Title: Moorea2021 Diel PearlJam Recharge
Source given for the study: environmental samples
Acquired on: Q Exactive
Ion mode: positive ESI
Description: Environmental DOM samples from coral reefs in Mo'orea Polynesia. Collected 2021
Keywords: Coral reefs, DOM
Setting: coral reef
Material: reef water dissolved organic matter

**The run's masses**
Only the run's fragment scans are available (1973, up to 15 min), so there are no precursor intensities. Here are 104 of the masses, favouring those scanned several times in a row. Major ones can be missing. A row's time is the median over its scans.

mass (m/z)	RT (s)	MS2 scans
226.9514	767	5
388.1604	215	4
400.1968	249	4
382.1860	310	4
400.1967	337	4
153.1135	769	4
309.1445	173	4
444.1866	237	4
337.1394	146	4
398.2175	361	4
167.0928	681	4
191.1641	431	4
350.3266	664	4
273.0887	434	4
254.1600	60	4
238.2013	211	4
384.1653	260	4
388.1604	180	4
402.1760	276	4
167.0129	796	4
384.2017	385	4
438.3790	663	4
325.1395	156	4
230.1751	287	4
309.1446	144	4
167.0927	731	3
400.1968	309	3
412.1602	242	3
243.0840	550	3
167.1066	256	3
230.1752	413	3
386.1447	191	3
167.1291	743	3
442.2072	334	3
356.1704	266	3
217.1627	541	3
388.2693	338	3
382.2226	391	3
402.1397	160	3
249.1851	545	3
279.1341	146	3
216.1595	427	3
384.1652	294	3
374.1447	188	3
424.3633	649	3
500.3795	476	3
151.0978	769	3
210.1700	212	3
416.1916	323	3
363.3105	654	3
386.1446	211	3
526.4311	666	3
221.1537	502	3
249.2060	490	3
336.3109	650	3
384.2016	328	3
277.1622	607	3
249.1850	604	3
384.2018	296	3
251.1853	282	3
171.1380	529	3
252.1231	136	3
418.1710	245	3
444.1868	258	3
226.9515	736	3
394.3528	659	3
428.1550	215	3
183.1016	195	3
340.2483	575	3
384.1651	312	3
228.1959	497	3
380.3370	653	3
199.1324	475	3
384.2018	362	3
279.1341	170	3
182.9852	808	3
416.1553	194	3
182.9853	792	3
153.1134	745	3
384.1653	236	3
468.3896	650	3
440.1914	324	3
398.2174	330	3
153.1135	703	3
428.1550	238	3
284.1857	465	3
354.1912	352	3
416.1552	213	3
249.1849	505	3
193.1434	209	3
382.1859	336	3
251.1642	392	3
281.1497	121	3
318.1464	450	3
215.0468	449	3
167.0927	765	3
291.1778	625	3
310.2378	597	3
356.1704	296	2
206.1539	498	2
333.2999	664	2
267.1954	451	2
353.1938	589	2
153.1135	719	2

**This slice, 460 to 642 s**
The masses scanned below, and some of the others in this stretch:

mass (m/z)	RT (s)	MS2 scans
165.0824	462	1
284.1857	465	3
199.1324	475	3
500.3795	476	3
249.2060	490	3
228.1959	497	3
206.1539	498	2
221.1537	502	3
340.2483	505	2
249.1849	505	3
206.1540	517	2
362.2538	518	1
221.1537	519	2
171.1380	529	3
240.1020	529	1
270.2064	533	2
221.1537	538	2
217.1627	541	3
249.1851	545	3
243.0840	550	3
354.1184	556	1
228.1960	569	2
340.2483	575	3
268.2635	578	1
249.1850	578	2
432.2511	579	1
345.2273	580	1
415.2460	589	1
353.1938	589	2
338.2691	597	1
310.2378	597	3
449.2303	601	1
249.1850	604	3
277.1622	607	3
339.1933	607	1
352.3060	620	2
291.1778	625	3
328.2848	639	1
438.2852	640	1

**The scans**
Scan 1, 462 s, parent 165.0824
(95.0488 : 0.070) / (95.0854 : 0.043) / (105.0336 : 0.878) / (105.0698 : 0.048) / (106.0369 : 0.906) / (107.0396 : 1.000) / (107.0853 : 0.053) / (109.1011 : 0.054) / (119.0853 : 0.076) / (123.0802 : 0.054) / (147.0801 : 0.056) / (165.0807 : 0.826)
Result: Unassigned.

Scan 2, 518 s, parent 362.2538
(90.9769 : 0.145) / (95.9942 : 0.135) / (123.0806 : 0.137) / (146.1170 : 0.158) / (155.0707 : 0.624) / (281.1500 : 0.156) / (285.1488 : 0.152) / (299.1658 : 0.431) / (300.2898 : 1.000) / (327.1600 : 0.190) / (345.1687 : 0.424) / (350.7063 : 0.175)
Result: By mass alone: 155.0707 C8H11O3+, 123.0806 C8H11O+.

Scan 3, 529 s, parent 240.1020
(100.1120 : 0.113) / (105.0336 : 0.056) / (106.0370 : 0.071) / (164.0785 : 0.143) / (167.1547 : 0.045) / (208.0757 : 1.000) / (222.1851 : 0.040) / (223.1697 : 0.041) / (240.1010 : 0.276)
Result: Ion C15H14NO2+, likely [M+H]+ of C15H13NO2; structure open. (p = 0.89).
Candidates for C15H13NO2 [M+H]+, with the chance of each:
  21% 3-methoxy-3-phenyl-2H-isoindol-1-one, COC1(c2ccccc2)NC(=O)c2ccccc21
  4% methyl 2-(benzylideneamino)benzoate, COC(=O)c1ccccc1N=Cc1ccccc1
  75% none of these
Peaks:
  105.0336 C7H5O+
  208.0757 C14H10NO+ (loss of CH4O)
  240.1010 C15H14NO2+ precursor

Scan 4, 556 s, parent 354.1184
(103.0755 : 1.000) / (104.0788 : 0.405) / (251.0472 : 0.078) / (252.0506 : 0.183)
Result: Ion formula probably C17H22O6P+. The selected precursor is its M+1 isotope peak. (p = 0.67)

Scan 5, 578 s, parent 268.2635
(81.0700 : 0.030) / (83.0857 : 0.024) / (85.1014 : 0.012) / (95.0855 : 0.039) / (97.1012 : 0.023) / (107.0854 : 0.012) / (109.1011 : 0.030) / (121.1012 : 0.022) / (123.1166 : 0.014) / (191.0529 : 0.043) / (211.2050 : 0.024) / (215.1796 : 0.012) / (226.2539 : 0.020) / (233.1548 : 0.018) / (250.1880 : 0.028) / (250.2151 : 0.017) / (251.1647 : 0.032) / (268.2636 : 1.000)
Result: Ion formula probably C17H34NO+. (p = 0.57).
Peaks:
  81.0700 C6H9+
  83.0857 C6H11+
  85.1014 C6H13+
  95.0855 C7H11+
  97.1012 C7H13+
  107.0854 C8H11+
  109.1011 C8H13+
  121.1012 C9H13+
  123.1166 C9H15+
  211.2050 C14H27O+ (loss of C3H7N)
  226.2539 C15H32N+ (loss of C2H2O)
  268.2636 C17H34NO+ precursor

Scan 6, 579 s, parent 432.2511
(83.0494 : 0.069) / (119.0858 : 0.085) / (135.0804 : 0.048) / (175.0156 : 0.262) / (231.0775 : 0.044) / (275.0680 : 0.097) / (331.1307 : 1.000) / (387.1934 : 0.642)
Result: Ion formula probably C23H39KNO4+. Another ion of the same compound would help confirm this. (p = 0.61).
Peaks:
  83.0494 C5H7O+
  119.0858 C9H11+
  135.0804 C9H11O+
  175.0156 C8H8KO2+
  231.0775 C12H16KO2+
  275.0680 C13H16KO4+
  331.1307 C17H24KO4+
  387.1934 C21H32KO4+ (loss of C2H7N)

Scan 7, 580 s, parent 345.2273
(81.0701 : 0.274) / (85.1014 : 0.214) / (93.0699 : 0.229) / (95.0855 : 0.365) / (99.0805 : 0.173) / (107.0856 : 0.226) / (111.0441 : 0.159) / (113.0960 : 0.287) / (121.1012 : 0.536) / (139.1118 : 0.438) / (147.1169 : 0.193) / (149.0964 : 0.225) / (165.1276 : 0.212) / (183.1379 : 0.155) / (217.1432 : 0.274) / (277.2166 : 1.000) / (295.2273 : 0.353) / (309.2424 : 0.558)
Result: Ion C18H33O6+, likely [M+H]+ of C18H32O6; structure open. (p = 0.80).
Peaks:
  81.0701 C6H9+
  85.1014 C6H13+
  93.0699 C7H9+
  95.0855 C7H11+
  99.0805 C6H11O+
  107.0856 C8H11+
  111.0441 C6H7O2+
  113.0960 C7H13O+
  121.1012 C9H13+
  139.1118 C9H15O+
  147.1169 C11H15+
  149.0964 C10H13O+
  165.1276 C11H17O+
  183.1379 C11H19O2+
  217.1432 C11H21O4+

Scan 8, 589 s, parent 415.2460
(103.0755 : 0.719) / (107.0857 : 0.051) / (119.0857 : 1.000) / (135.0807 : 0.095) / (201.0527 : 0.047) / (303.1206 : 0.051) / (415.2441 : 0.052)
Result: Ion formula probably C23H36NaO5+. Another ion of the same compound would help confirm this. (p = 0.75).
Peaks:
  103.0755 C5H11O2+
  107.0857 C8H11+
  119.0857 C9H11+
  135.0807 C9H11O+
  201.0527 C10H10NaO3+
  303.1206 C15H20NaO5+
  415.2441 C23H36NaO5+ precursor

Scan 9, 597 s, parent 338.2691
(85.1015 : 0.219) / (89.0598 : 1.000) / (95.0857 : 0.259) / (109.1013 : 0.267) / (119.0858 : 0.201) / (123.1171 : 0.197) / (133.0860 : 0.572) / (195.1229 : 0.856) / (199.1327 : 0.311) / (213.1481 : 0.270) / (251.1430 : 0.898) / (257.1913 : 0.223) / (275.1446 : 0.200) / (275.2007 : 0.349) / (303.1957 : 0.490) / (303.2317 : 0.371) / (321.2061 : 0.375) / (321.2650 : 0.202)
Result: Ion formula probably C20H36NO3+. (p = 0.86).
Peaks:
  85.1015 C6H13+
  95.0857 C7H11+
  109.1013 C8H13+
  119.0858 C9H11+
  123.1171 C9H15+
  199.1327 C11H19O3+
  213.1481 C12H21O3+
  275.2007 C18H27O2+
  303.2317 C20H31O2+ (loss of H2O + NH3)

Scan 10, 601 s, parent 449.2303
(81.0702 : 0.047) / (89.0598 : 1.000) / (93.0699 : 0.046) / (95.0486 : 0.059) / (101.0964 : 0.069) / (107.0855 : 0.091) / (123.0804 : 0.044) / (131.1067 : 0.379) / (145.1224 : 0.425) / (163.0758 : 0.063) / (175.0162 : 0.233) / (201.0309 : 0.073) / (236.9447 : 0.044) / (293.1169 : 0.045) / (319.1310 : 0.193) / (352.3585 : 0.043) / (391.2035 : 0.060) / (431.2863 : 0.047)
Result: Ion C21H38O8P+, likely [M+H]+ of C21H37O8P; structure open. (p = 0.86).
Candidates for C21H37O8P [M+H]+, with the chance of each:
  21% CCCCOCCOCCOP(=O)(OCCOCCOCCC)Oc1ccccc1 (in silico)
  79% none of these
Peaks:
  81.0702 C6H9+
  89.0598 C4H9O2+
  93.0699 C7H9+
  95.0486 C6H7O+
  101.0964 C6H13O+
  107.0855 C8H11+
  123.0804 C8H11O+
  131.1067 C7H15O2+
  145.1224 C8H17O2+
  163.0758 C10H11O2+
  175.0162 C6H8O4P+
  201.0309 C8H10O4P+
  319.1310 C14H24O6P+

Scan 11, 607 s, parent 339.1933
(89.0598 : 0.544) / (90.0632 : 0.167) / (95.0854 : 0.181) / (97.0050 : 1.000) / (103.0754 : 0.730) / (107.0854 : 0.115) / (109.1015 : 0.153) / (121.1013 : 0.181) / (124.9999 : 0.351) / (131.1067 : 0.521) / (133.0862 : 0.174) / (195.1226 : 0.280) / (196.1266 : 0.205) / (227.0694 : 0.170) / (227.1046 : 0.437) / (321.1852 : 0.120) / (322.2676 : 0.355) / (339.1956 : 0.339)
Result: Ion formula probably C22H27O3+. (p = 0.60).
Peaks:
  95.0854 C7H11+
  103.0754 C5H11O2+
  107.0854 C8H11+
  109.1015 C8H13+
  121.1013 C9H13+
  131.1067 C7H15O2+
  321.1852 C22H25O2+ (loss of H2O)
  339.1956 C22H27O3+ precursor

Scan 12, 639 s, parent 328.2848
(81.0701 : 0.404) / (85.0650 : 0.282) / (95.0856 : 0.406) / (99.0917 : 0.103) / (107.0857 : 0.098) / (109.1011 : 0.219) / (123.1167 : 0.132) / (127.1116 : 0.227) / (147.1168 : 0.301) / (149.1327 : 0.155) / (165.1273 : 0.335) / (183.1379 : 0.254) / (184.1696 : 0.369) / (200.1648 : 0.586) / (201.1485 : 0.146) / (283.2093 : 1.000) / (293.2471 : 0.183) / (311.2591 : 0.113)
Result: The ion is C19H38NO3+. (p = 1.00).
Peaks:
  81.0701 C6H9+
  85.0650 C5H9O+
  95.0856 C7H11+
  107.0857 C8H11+
  109.1011 C8H13+
  123.1167 C9H15+
  127.1116 C8H15O+
  147.1168 C11H15+
  149.1327 C11H17+
  165.1273 C11H17O+
  183.1379 C11H19O2+
  184.1696 C11H22NO+
  200.1648 C11H22NO2+
  201.1485 C11H21O3+
  293.2471 C19H33O2+ (loss of H2O + NH3)
  311.2591 C19H35O3+ (loss of NH3)

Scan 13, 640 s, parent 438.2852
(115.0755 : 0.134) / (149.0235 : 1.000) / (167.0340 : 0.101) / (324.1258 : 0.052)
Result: Ion formula probably C24H40NO6+. (p = 0.73).
Peaks:
  115.0755 C6H11O2+
  149.0235 C8H5O3+
  167.0340 C8H7O4+

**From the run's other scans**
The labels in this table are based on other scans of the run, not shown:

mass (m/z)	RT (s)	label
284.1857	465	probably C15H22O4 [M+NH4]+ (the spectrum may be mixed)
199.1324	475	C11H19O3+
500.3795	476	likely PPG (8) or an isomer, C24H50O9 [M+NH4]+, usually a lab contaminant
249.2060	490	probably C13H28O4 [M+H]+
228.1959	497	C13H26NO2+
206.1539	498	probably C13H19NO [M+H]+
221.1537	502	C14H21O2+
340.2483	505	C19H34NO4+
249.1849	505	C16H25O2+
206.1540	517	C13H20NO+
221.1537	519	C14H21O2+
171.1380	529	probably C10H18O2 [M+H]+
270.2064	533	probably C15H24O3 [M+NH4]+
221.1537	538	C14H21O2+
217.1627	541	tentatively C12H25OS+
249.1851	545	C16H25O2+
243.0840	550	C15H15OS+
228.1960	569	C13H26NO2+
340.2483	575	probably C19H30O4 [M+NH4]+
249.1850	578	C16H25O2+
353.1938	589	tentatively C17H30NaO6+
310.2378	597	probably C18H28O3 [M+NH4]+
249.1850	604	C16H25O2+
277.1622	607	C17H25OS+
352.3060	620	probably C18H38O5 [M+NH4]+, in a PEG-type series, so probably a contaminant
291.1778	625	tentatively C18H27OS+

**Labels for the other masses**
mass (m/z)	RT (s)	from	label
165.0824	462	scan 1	unassigned
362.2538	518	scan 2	unassigned
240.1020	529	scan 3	probably C15H13NO2 [M+H]+
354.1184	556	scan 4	perhaps an isotope peak of C17H22O6P+
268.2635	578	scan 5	tentatively C17H34NO+
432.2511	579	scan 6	tentatively C23H39KNO4+
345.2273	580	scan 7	probably C18H32O6 [M+H]+
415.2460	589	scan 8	tentatively C23H36NaO5+
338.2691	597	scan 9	tentatively C20H36NO3+
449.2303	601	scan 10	probably C21H37O8P [M+H]+
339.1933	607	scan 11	tentatively C22H27O3+
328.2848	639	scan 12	C19H38NO3+
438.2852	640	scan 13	tentatively C24H40NO6+